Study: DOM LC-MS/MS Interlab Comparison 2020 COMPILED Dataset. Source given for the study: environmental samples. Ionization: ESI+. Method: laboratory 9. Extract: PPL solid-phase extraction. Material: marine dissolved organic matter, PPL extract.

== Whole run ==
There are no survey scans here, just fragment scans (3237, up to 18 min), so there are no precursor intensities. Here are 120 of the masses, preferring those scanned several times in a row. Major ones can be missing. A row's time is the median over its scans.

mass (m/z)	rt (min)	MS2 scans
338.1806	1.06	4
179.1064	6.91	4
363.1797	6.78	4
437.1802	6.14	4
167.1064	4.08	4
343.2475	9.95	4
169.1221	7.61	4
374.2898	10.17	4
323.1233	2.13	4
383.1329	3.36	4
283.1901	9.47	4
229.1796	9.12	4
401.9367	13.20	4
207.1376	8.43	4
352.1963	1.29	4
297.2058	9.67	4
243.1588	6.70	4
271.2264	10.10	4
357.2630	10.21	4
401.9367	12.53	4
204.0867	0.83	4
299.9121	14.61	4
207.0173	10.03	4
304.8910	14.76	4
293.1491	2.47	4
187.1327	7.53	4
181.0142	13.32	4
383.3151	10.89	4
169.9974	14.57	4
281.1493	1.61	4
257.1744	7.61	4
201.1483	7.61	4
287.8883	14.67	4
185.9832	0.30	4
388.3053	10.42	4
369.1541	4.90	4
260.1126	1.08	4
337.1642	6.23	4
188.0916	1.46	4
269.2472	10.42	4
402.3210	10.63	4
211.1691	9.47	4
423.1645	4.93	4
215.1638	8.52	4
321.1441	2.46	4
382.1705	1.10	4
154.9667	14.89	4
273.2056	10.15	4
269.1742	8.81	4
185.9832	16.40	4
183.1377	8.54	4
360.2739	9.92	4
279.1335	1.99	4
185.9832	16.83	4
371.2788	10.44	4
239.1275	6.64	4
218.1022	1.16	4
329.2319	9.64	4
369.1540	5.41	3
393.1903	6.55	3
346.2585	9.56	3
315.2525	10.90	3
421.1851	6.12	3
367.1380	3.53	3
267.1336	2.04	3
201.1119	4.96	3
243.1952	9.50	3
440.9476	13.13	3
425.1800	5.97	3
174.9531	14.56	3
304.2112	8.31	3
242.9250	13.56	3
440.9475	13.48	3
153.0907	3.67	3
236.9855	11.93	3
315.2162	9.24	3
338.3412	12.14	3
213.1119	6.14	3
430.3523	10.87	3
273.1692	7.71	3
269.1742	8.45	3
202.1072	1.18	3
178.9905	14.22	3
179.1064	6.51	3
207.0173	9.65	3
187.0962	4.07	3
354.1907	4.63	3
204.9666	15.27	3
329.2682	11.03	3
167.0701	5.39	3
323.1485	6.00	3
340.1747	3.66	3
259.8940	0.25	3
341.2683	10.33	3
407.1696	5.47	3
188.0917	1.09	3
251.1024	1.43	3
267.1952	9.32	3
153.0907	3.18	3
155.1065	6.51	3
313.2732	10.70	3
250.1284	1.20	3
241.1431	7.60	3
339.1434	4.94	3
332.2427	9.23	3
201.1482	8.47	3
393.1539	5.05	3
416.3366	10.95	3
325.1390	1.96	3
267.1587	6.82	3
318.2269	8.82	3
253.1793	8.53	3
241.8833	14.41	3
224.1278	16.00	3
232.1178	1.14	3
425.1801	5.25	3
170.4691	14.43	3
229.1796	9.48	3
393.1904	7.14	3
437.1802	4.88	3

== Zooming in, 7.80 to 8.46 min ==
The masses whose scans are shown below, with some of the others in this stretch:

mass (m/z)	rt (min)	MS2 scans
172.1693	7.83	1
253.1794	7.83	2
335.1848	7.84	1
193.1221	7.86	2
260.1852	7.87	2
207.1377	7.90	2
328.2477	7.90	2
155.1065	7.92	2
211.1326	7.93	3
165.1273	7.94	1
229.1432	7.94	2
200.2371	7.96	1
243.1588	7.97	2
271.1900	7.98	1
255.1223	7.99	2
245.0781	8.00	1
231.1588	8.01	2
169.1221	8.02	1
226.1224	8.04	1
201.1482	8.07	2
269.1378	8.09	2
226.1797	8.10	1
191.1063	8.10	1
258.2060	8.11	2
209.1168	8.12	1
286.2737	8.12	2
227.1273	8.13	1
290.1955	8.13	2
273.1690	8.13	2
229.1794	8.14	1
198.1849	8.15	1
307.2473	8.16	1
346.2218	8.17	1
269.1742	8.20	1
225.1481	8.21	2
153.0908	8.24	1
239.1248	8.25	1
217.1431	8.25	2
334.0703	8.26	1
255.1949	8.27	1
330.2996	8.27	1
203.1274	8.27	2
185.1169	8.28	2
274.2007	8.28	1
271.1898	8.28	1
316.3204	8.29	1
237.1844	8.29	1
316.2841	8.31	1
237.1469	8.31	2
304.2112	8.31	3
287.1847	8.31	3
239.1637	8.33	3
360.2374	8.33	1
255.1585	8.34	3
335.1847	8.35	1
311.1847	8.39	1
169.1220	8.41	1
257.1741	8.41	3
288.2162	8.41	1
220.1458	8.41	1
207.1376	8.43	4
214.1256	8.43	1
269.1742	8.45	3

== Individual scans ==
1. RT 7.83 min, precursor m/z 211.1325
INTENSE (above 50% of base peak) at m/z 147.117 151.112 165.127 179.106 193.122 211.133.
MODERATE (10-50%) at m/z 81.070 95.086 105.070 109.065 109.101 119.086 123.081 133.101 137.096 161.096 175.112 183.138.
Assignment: Ion formula C12H19O3+; adduct and structure open. Confidence 1.00.
Peaks:
211.133 C12H19O3+ (precursor)
193.122 C12H17O2+ loss of H2O
183.138 C11H19O2+ loss of CO
179.106 C11H15O2+ loss of CH4O
175.112 C12H15O+ loss of 2 H2O
165.127 C11H17O+ loss of CH2O2
161.096 C11H13O+
151.112 C10H15O+ loss of C2H4O2
147.117 C11H15+ loss of CH2O2 + H2O
137.096 C9H13O+ loss of C3H6O2
133.101 C10H13+ loss of C2H6O3
123.081 C8H11O+ loss of C4H8O2
119.086 C9H11+ loss of C3H8O3
109.101 C8H13+
109.065 C7H9O+
105.070 C8H9+
95.086 C7H11+
81.070 C6H9+

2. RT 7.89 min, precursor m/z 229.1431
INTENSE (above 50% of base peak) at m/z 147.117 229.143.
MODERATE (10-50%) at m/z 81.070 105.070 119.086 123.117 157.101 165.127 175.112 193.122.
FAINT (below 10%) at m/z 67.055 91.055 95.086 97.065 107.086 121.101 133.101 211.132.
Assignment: Level 3: C12H20O4 | [M+H]+ | FA 12:2;O2 or isomer. Belongs to fatty acid.
Peaks:
229.143 C12H21O4+ (precursor)
193.122 C12H17O2+ loss of 2 H2O
175.112 C12H15O+ loss of 3 H2O
165.127 C11H17O+ loss of CH2O2 + H2O
157.101 C12H13+
147.117 C11H15+
133.101 C10H13+
123.117 C9H15+
121.101 C9H13+
119.086 C9H11+
107.086 C8H11+
105.070 C8H9+
97.065 C6H9O+
95.086 C7H11+
91.055 C7H7+
81.070 C6H9+
67.055 C5H7+

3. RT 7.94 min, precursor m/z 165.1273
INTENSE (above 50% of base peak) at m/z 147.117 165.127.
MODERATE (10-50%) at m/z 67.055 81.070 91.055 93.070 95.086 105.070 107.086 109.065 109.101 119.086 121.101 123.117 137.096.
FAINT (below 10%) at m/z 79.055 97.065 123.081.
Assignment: Ion formula C11H17O+; adduct and structure open. Confidence 1.00. Class: Organooxygen compounds.
Peaks:
165.127 C11H17O+ (precursor)
147.117 C11H15+ loss of H2O
137.096 C9H13O+ loss of C2H4
123.117 C9H15+ loss of C2H2O
123.081 C8H11O+ loss of C3H6
121.101 C9H13+ loss of C2H4O
119.086 C9H11+ loss of C2H6O
109.101 C8H13+ loss of C3H4O
109.065 C7H9O+ loss of C4H8
107.086 C8H11+ loss of C3H6O
105.070 C8H9+ loss of C3H8O
97.065 C6H9O+ loss of C5H8
95.086 C7H11+ loss of C4H6O
93.070 C7H9+ loss of C4H8O
91.055 C7H7+ loss of C4H10O
81.070 C6H9+ loss of C5H8O
79.055 C6H7+ loss of C5H10O
67.055 C5H7+ loss of C6H10O

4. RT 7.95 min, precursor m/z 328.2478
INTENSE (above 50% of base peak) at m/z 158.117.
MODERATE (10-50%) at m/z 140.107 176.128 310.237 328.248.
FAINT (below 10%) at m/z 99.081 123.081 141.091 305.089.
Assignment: [M+H]+ of C18H33NO4; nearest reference CC1CCCCCCCC(=O)NC(CC(C)C)C(O)CC(=O)O1, or a close isomer.
Peaks:
328.248 C18H34NO4+ (precursor)
310.237 C18H32NO3+ loss of H2O
176.128 C8H18NO3+
158.117 C8H16NO2+
140.107 C8H14NO+
123.081 C8H11O+

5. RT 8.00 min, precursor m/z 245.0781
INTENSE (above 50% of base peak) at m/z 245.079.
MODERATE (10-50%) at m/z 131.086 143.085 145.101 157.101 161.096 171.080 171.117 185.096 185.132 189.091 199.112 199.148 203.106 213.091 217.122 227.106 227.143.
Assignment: Tentative composition C12H14NaO4+.

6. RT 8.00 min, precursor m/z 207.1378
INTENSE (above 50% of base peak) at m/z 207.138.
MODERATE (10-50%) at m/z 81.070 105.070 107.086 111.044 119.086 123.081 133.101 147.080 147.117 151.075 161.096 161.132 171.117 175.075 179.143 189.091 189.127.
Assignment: Ion formula C13H19O2+; adduct and structure open. Confidence 1.00.
Peaks:
207.138 C13H19O2+ (precursor)
189.127 C13H17O+ loss of H2O
179.143 C12H19O+ loss of CO
171.117 C13H15+ loss of 2 H2O
161.132 C12H17+ loss of CH2O2
161.096 C11H13O+ loss of C2H6O
151.075 C9H11O2+ loss of C4H8
147.117 C11H15+ loss of C2H4O2
147.080 C10H11O+ loss of C3H8O
133.101 C10H13+ loss of C3H6O2
123.081 C8H11O+ loss of C5H8O
119.086 C9H11+ loss of C4H8O2
111.044 C6H7O2+ loss of C7H12
107.086 C8H11+
105.070 C8H9+
81.070 C6H9+

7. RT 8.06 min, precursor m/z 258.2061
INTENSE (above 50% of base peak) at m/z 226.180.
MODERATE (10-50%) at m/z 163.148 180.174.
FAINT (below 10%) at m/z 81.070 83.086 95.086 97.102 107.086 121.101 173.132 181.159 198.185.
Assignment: Likely formula C14H27NO3 ([M+H]+, ion C14H28NO3+). Confidence 0.99. Class: Fatty Acyls.
Peaks:
226.180 C13H24NO2+ loss of CH4O
198.185 C12H24NO+ loss of C2H4O2
181.159 C12H21O+ loss of C2H7NO2
180.174 C12H22N+ loss of C2H6O3
173.132 C13H17+
163.148 C12H19+
121.101 C9H13+
107.086 C8H11+
97.102 C7H13+
95.086 C7H11+
83.086 C6H11+
81.070 C6H9+
Ranked candidates for C14H27NO3 [M+H]+:
0.09 COC(=O)CCCCCCCCCCCC(N)=O (in silico)
0.03 14-amino-14-oxotetradecanoic acid, NC(=O)CCCCCCCCCCCCC(=O)O (in silico)
0.88 not listed

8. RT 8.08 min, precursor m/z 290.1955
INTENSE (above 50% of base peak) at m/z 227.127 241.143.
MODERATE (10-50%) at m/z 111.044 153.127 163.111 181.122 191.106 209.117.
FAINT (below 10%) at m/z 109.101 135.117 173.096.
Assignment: Likely formula C14H24O5 ([M+NH4]+, ion C14H28NO5+). Confidence 1.00.
Peaks:
241.143 C13H21O4+
227.127 C12H19O4+
209.117 C12H17O3+
191.106 C12H15O2+
181.122 C11H17O2+
173.096 C12H13O+
163.111 C11H15O+
153.127 C10H17O+
135.117 C10H15+
111.044 C6H7O2+
109.101 C8H13+

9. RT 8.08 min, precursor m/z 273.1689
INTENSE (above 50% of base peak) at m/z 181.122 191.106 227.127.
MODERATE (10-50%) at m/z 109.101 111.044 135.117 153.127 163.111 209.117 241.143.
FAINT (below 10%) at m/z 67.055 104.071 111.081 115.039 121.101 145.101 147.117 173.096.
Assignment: Elutes with scan 8, and the two masses fit one molecule, C14H24O5, as [M+NH4]+ there and [M+H]+ here. The ion is then C14H25O5+.
Peaks:
241.143 C13H21O4+ loss of CH4O
227.127 C12H19O4+ loss of C2H6O
209.117 C12H17O3+
191.106 C12H15O2+
181.122 C11H17O2+ loss of C3H8O3
173.096 C12H13O+
163.111 C11H15O+
153.127 C10H17O+
147.117 C11H15+
145.101 C11H13+
135.117 C10H15+
121.101 C9H13+
115.039 C5H7O3+
111.081 C7H11O+
111.044 C6H7O2+
109.101 C8H13+
67.055 C5H7+

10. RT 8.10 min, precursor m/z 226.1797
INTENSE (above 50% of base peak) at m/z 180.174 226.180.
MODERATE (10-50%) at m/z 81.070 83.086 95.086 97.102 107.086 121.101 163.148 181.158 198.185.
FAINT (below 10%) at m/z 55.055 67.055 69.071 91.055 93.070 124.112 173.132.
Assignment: Ion formula C13H24NO2+; adduct and structure open. Confidence 1.00.
Peaks:
226.180 C13H24NO2+ (precursor)
198.185 C12H24NO+ loss of CO
181.158 C12H21O+ loss of CH3NO
180.174 C12H22N+ loss of CH2O2
173.132 C13H17+ loss of 2 H2O + NH3
163.148 C12H19+ loss of CH5NO2
124.112 C8H14N+
121.101 C9H13+
107.086 C8H11+
97.102 C7H13+
95.086 C7H11+
93.070 C7H9+
91.055 C7H7+
83.086 C6H11+
81.070 C6H9+
69.071 C5H9+
67.055 C5H7+
55.055 C4H7+

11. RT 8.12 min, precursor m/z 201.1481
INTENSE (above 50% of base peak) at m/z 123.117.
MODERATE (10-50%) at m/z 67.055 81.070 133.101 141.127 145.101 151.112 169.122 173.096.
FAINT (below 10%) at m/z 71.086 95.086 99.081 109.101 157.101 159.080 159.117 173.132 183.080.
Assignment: Likely formula C11H20O3 ([M+H]+, ion C11H21O3+). Confidence 0.97.
Peaks:
169.122 C10H17O2+ loss of CH4O
151.112 C10H15O+
141.127 C9H17O+ loss of C2H4O2
133.101 C10H13+
123.117 C9H15+ loss of C2H6O3
109.101 C8H13+ loss of C3H8O3
99.081 C6H11O+
95.086 C7H11+
81.070 C6H9+
71.086 C5H11+
67.055 C5H7+

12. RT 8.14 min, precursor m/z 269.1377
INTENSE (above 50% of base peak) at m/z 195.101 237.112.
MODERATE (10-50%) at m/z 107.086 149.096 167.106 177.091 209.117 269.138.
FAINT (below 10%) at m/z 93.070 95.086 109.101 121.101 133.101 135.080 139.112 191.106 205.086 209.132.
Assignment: Likely formula C14H20O5 ([M+H]+, ion C14H21O5+). Confidence 0.95.
Peaks:
269.138 C14H21O5+ (precursor)
237.112 C13H17O4+ loss of CH4O
209.117 C12H17O3+ loss of C2H4O2
205.086 C12H13O3+
195.101 C11H15O3+ loss of C3H6O2
191.106 C12H15O2+ loss of C2H6O3
177.091 C11H13O2+ loss of C3H8O3
167.106 C10H15O2+
149.096 C10H13O+
139.112 C9H15O+
135.080 C9H11O+
133.101 C10H13+
121.101 C9H13+
109.101 C8H13+
107.086 C8H11+
95.086 C7H11+
93.070 C7H9+

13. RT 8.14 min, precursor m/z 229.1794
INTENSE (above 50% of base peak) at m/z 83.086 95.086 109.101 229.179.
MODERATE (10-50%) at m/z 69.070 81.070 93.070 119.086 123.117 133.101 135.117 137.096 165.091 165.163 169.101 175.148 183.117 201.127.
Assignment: Likely formula C13H24O3 ([M+H]+, ion C13H25O3+). Confidence 0.86.
Peaks:
229.179 C13H25O3+ (precursor)
175.148 C13H19+ loss of 3 H2O
165.163 C12H21+ loss of CH2O2 + H2O
135.117 C10H15+
133.101 C10H13+
123.117 C9H15+
119.086 C9H11+
109.101 C8H13+
95.086 C7H11+
93.070 C7H9+
83.086 C6H11+
81.070 C6H9+
69.070 C5H9+

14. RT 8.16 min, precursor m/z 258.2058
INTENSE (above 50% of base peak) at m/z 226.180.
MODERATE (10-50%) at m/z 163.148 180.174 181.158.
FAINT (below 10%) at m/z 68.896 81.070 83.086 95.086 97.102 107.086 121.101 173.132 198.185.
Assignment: Likely formula C14H27NO3 ([M+H]+, ion C14H28NO3+). Confidence 0.99. Class: Fatty Acyls.
Peaks:
226.180 C13H24NO2+ loss of CH4O
181.158 C12H21O+ loss of C2H7NO2
180.174 C12H22N+ loss of C2H6O3
173.132 C13H17+
163.148 C12H19+
121.101 C9H13+
107.086 C8H11+
97.102 C7H13+
95.086 C7H11+
83.086 C6H11+
81.070 C6H9+
Ranked candidates for C14H27NO3 [M+H]+:
0.09 COC(=O)CCCCCCCCCCCC(N)=O (in silico)
0.03 14-amino-14-oxotetradecanoic acid, NC(=O)CCCCCCCCCCCCC(=O)O (in silico)
0.88 not listed

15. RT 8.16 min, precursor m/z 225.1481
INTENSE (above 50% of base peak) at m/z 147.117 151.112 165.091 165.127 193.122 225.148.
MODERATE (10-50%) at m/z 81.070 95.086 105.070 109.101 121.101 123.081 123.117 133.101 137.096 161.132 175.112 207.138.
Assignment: Likely formula C13H20O3 ([M+H]+, ion C13H21O3+). Confidence 0.98.
Peaks:
225.148 C13H21O3+ (precursor)
207.138 C13H19O2+ loss of H2O
193.122 C12H17O2+ loss of CH4O
175.112 C12H15O+
165.127 C11H17O+ loss of C2H4O2
165.091 C10H13O2+ loss of C3H8O
161.132 C12H17+ loss of CH2O2 + H2O
151.112 C10H15O+ loss of C3H6O2
147.117 C11H15+ loss of C2H6O3
137.096 C9H13O+ loss of C4H8O2
133.101 C10H13+ loss of C3H8O3
123.117 C9H15+
123.081 C8H11O+
121.101 C9H13+
109.101 C8H13+
105.070 C8H9+
95.086 C7H11+
81.070 C6H9+

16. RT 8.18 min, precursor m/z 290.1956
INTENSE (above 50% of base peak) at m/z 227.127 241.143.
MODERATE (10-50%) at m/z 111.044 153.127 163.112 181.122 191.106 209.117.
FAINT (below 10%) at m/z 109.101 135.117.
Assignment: Likely formula C14H24O5 ([M+NH4]+, ion C14H28NO5+). Confidence 1.00.
Peaks:
241.143 C13H21O4+
227.127 C12H19O4+
209.117 C12H17O3+
191.106 C12H15O2+
181.122 C11H17O2+
163.112 C11H15O+
153.127 C10H17O+
135.117 C10H15+
111.044 C6H7O2+
109.101 C8H13+

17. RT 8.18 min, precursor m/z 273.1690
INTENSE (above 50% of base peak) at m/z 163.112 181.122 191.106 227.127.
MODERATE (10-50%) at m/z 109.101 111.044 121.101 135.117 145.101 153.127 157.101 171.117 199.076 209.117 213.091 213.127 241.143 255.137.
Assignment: Appears at about the same time as scan 8, and together they fit one molecule, C14H24O5, as [M+NH4]+ there and [M+H]+ here. That would make the ion C14H25O5+.
Peaks:
241.143 C13H21O4+ loss of CH4O
227.127 C12H19O4+ loss of C2H6O
209.117 C12H17O3+
191.106 C12H15O2+
181.122 C11H17O2+ loss of C3H8O3
171.117 C13H15+
163.112 C11H15O+
157.101 C12H13+
153.127 C10H17O+
145.101 C11H13+
135.117 C10H15+
121.101 C9H13+
111.044 C6H7O2+
109.101 C8H13+

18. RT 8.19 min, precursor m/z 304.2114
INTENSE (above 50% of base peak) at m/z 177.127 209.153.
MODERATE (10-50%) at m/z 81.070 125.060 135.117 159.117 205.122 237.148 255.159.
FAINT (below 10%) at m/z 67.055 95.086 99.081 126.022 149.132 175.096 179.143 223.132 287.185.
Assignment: Likely formula C15H26O5 ([M+NH4]+, ion C15H30NO5+). Confidence 0.99.
Peaks:
255.159 C14H23O4+
237.148 C14H21O3+
223.132 C13H19O3+
209.153 C13H21O2+
205.122 C13H17O2+
179.143 C12H19O+
177.127 C12H17O+
175.096 C8H15O4+
159.117 C12H15+
149.132 C11H17+
135.117 C10H15+
125.060 C7H9O2+
99.081 C6H11O+
95.086 C7H11+
81.070 C6H9+
67.055 C5H7+

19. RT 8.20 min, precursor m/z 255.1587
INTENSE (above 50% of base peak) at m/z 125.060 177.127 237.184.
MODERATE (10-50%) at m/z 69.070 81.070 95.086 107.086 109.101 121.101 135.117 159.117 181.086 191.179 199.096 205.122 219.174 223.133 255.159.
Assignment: Ion formula C14H23O4+; adduct and structure open. Confidence 0.98.
Peaks:
255.159 C14H23O4+ (precursor)
223.133 C13H19O3+ loss of CH4O
205.122 C13H17O2+
199.096 C10H15O4+ loss of C4H8
181.086 C10H13O3+ loss of C4H10O
177.127 C12H17O+ loss of C2H6O3
159.117 C12H15+
135.117 C10H15+
125.060 C7H9O2+
121.101 C9H13+
109.101 C8H13+
107.086 C8H11+
95.086 C7H11+
81.070 C6H9+
69.070 C5H9+

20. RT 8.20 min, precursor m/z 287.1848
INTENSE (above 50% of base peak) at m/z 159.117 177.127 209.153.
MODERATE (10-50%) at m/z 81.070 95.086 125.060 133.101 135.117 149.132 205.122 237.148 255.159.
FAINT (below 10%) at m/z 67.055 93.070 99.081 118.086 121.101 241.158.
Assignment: Elutes with scan 18, and the two masses fit one molecule, C15H26O5, as [M+NH4]+ there and [M+H]+ here. That would make the ion C15H27O5+.
Peaks:
255.159 C14H23O4+ loss of CH4O
237.148 C14H21O3+
209.153 C13H21O2+ loss of C2H6O3
205.122 C13H17O2+
177.127 C12H17O+
159.117 C12H15+
149.132 C11H17+
135.117 C10H15+
133.101 C10H13+
125.060 C7H9O2+
121.101 C9H13+
99.081 C6H11O+
95.086 C7H11+
93.070 C7H9+
81.070 C6H9+
67.055 C5H7+

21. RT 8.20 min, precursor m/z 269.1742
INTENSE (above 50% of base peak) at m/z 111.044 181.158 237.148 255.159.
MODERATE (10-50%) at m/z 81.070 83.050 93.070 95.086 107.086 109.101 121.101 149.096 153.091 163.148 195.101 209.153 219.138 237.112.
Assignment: Ion formula C15H25O4+; adduct and structure open. Confidence 0.99.
Peaks:
255.159 C14H23O4+ loss of CH2
237.148 C14H21O3+ loss of CH4O
219.138 C14H19O2+
209.153 C13H21O2+ loss of C2H4O2
195.101 C11H15O3+ loss of C4H10O
181.158 C12H21O+ loss of C3H4O3
163.148 C12H19+
153.091 C9H13O2+
149.096 C10H13O+
121.101 C9H13+
111.044 C6H7O2+
109.101 C8H13+
107.086 C8H11+
95.086 C7H11+
93.070 C7H9+
83.050 C5H7O+
81.070 C6H9+

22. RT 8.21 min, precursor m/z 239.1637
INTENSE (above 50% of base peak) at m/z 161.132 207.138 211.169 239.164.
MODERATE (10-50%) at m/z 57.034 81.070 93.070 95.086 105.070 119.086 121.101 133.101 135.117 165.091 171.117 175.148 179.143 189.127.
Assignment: Ion formula C14H23O3+; adduct and structure open. Confidence 1.00.
Peaks:
239.164 C14H23O3+ (precursor)
211.169 C13H23O2+ loss of CO
207.138 C13H19O2+ loss of CH4O
189.127 C13H17O+
179.143 C12H19O+ loss of C2H4O2
175.148 C13H19+ loss of CH2O2 + H2O
171.117 C13H15+
165.091 C10H13O2+ loss of C4H10O
161.132 C12H17+ loss of C2H6O3
135.117 C10H15+
133.101 C10H13+
121.101 C9H13+
119.086 C9H11+
105.070 C8H9+
95.086 C7H11+
93.070 C7H9+
81.070 C6H9+
57.034 C3H5O+

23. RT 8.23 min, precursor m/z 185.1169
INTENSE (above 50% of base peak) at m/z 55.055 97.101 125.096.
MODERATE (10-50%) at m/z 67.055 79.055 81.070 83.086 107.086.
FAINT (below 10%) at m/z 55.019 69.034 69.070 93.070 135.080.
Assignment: Ion formula C10H17O3+; adduct and structure open. Confidence 1.00.
Peaks:
135.080 C9H11O+
125.096 C8H13O+ loss of C2H4O2
107.086 C8H11+ loss of C2H6O3
97.101 C7H13+ loss of C3H4O3
93.070 C7H9+ loss of C3H8O3
83.086 C6H11+
81.070 C6H9+
79.055 C6H7+
69.070 C5H9+
69.034 C4H5O+
67.055 C5H7+
55.055 C4H7+
55.019 C3H3O+

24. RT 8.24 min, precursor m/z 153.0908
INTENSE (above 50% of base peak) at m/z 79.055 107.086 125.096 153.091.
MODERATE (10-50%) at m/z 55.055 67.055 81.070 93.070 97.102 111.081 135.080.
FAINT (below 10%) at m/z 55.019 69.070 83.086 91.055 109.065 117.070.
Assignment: Ion formula C9H13O2+; adduct and structure open. May be an in-source fragment. Confidence 1.00.
Peaks:
153.091 C9H13O2+ (precursor)
135.080 C9H11O+ loss of H2O
125.096 C8H13O+ loss of CO
117.070 C9H9+ loss of 2 H2O
111.081 C7H11O+ loss of C2H2O
109.065 C7H9O+ loss of C2H4O
107.086 C8H11+ loss of CH2O2
97.102 C7H13+ loss of C2O2
93.070 C7H9+ loss of C2H4O2
91.055 C7H7+ loss of C2H6O2
83.086 C6H11+ loss of C3H2O2
81.070 C6H9+ loss of C3H4O2
79.055 C6H7+ loss of C3H6O2
69.070 C5H9+ loss of C4H4O2
67.055 C5H7+ loss of C4H6O2
55.055 C4H7+ loss of C5H6O2
55.019 C3H3O+ loss of C6H10O

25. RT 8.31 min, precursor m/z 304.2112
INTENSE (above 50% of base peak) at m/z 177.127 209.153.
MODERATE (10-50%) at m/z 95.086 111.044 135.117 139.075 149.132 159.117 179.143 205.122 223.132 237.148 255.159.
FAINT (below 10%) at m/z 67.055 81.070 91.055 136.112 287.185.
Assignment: Likely formula C15H26O5 ([M+NH4]+, ion C15H30NO5+). Confidence 0.99.
Peaks:
287.185 C15H27O5+ loss of NH3
255.159 C14H23O4+
237.148 C14H21O3+
223.132 C13H19O3+
209.153 C13H21O2+
205.122 C13H17O2+
179.143 C12H19O+
177.127 C12H17O+
159.117 C12H15+
149.132 C11H17+
139.075 C8H11O2+
135.117 C10H15+
111.044 C6H7O2+
95.086 C7H11+
91.055 C7H7+
81.070 C6H9+
67.055 C5H7+

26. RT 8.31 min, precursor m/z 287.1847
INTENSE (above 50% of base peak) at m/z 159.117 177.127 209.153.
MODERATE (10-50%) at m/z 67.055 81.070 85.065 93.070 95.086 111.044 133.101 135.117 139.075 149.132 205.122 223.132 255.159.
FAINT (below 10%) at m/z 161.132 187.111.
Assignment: Comes out with scan 18, and the two masses fit one molecule, C15H26O5, as [M+NH4]+ there and [M+H]+ here. That would make the ion C15H27O5+.
Peaks:
223.132 C13H19O3+
209.153 C13H21O2+ loss of C2H6O3
205.122 C13H17O2+
187.111 C13H15O+
177.127 C12H17O+
161.132 C12H17+
159.117 C12H15+
149.132 C11H17+
139.075 C8H11O2+
135.117 C10H15+
133.101 C10H13+
111.044 C6H7O2+
95.086 C7H11+
93.070 C7H9+
85.065 C5H9O+
81.070 C6H9+
67.055 C5H7+

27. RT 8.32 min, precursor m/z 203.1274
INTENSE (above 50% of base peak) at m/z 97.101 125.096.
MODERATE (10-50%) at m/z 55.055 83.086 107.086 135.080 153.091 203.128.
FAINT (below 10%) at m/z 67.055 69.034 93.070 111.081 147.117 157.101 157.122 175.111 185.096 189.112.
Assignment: Ion formula C10H19O4+; adduct and structure open. May be an in-source fragment. Confidence 1.00.
Peaks:
203.128 C10H19O4+ (precursor)
189.112 C9H17O4+ loss of CH2
157.122 C9H17O2+ loss of CH2O2
153.091 C9H13O2+
135.080 C9H11O+
125.096 C8H13O+ loss of C2H6O3
111.081 C7H11O+ loss of C3H8O3
107.086 C8H11+
97.101 C7H13+
93.070 C7H9+
83.086 C6H11+
69.034 C4H5O+
67.055 C5H7+
55.055 C4H7+

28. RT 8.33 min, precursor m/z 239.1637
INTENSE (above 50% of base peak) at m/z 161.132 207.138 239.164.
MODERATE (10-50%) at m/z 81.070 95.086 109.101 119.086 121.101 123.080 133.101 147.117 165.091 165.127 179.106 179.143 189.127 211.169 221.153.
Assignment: Ion formula C14H23O3+; adduct and structure open. Confidence 1.00.
Peaks:
239.164 C14H23O3+ (precursor)
221.153 C14H21O2+ loss of H2O
211.169 C13H23O2+ loss of CO
207.138 C13H19O2+ loss of CH4O
189.127 C13H17O+
179.143 C12H19O+ loss of C2H4O2
179.106 C11H15O2+ loss of C3H8O
165.127 C11H17O+ loss of C3H6O2
165.091 C10H13O2+ loss of C4H10O
161.132 C12H17+ loss of C2H6O3
147.117 C11H15+ loss of C3H8O3
133.101 C10H13+
123.080 C8H11O+
121.101 C9H13+
119.086 C9H11+
109.101 C8H13+
95.086 C7H11+
81.070 C6H9+

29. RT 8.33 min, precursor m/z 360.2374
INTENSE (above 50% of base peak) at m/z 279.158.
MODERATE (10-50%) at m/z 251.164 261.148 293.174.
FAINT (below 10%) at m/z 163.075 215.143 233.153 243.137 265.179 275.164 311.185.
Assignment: Likely formula C18H30O6 ([M+NH4]+, ion C18H34NO6+).

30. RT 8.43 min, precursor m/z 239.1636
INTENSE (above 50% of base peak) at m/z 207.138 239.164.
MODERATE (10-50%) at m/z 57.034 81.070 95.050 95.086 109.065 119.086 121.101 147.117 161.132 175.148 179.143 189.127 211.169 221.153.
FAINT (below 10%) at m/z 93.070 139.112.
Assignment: Ion formula C14H23O3+; adduct and structure open. Confidence 1.00.
Peaks:
239.164 C14H23O3+ (precursor)
221.153 C14H21O2+ loss of H2O
211.169 C13H23O2+ loss of CO
207.138 C13H19O2+ loss of CH4O
189.127 C13H17O+
179.143 C12H19O+ loss of C2H4O2
175.148 C13H19+ loss of CH2O2 + H2O
161.132 C12H17+ loss of C2H6O3
147.117 C11H15+ loss of C3H8O3
139.112 C9H15O+
121.101 C9H13+
119.086 C9H11+
109.065 C7H9O+
95.086 C7H11+
95.050 C6H7O+
93.070 C7H9+
81.070 C6H9+
57.034 C3H5O+

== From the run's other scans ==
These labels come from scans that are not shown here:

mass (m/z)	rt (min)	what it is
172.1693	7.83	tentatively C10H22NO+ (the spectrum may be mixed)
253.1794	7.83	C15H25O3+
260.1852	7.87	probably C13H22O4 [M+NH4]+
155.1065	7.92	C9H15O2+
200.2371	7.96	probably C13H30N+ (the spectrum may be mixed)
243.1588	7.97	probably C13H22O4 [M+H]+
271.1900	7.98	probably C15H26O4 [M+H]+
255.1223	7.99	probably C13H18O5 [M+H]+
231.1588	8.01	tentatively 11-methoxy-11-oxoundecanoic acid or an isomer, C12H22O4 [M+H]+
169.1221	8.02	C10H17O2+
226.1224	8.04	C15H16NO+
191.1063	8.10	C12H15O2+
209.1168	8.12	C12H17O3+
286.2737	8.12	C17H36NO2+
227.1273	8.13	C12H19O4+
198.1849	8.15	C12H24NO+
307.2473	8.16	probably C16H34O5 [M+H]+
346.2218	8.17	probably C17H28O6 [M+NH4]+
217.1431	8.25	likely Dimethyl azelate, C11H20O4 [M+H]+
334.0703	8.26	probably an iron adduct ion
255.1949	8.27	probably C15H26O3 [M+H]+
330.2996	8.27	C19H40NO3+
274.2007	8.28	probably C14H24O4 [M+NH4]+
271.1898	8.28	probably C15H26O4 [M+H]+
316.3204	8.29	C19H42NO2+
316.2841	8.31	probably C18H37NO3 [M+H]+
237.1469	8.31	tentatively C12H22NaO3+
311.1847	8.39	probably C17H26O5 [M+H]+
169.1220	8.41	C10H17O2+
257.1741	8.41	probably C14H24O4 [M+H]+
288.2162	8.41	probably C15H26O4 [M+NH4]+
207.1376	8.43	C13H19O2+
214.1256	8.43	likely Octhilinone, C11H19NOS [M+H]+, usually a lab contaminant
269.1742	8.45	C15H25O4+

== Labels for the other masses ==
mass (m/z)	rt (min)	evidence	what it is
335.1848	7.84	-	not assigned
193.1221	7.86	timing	probably [M+H-2H2O]+ of the molecule that gives 229.1432 (tentatively FA 12:2;O2 or an isomer)
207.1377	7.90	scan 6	C13H19O2+
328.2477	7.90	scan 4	tentatively CC(C)CC1NC(=O)CCCCCCCC(C)OC(=O)CC1O or an isomer, C18H33NO4 [M+H]+
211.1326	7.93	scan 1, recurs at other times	C12H19O3+ (perhaps background, or a peak's tail)
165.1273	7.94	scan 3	C11H17O+
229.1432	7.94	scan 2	tentatively FA 12:2;O2 or an isomer, C12H20O4 [M+H]+
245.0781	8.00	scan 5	tentatively C12H14NaO4+
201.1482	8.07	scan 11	probably C11H20O3 [M+H]+
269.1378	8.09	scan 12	probably C14H20O5 [M+H]+
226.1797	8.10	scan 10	C13H24NO2+
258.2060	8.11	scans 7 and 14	probably C14H27NO3 [M+H]+
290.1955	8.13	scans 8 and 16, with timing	probably [M+NH4]+ of the molecule that gives 273.1690 (C14H24O5)
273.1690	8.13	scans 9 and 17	probably C14H24O5 [M+H]+
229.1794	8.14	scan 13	probably C13H24O3 [M+H]+
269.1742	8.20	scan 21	C15H25O4+
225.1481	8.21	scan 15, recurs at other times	probably C13H20O3 [M+H]+ (perhaps background, or a peak's tail)
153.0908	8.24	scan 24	C9H13O2+
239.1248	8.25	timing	probably [M+Na]+ of the molecule that gives 217.1431 (likely Dimethyl azelate)
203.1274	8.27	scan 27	C10H19O4+
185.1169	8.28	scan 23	C10H17O3+
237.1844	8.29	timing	probably [M+H-H2O]+ of the molecule that gives 255.1949 (C15H26O3)
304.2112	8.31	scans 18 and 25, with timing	probably [M+NH4]+ of the molecule that gives 287.1847 (C15H26O5)
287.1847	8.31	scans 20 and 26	probably C15H26O5 [M+H]+
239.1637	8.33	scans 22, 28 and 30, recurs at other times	C14H23O3+ (perhaps background, or a peak's tail)
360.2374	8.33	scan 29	probably C18H30O6 [M+NH4]+
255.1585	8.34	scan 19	C14H23O4+
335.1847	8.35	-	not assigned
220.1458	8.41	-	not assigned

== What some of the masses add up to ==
- At 7.94 min, 2 masses probably come from one molecule, tentatively FA 12:2;O2 or an isomer (C12H20O4): 229.1432 [M+H]+ and 193.1221 [M+H-2H2O]+.
- At 8.13 min, 2 masses probably come from one molecule, C14H24O5: 273.1690 [M+H]+ and 290.1955 [M+NH4]+.
- At 8.25 min, 2 masses probably come from one molecule, likely Dimethyl azelate (C11H20O4): 217.1431 [M+H]+ and 239.1248 [M+Na]+.
- At 8.27 min, 2 masses probably come from one molecule, C15H26O3: 255.1949 [M+H]+ and 237.1844 [M+H-H2O]+.
- At 8.31 min, 2 masses probably come from one molecule, C15H26O5: 287.1847 [M+H]+ and 304.2112 [M+NH4]+.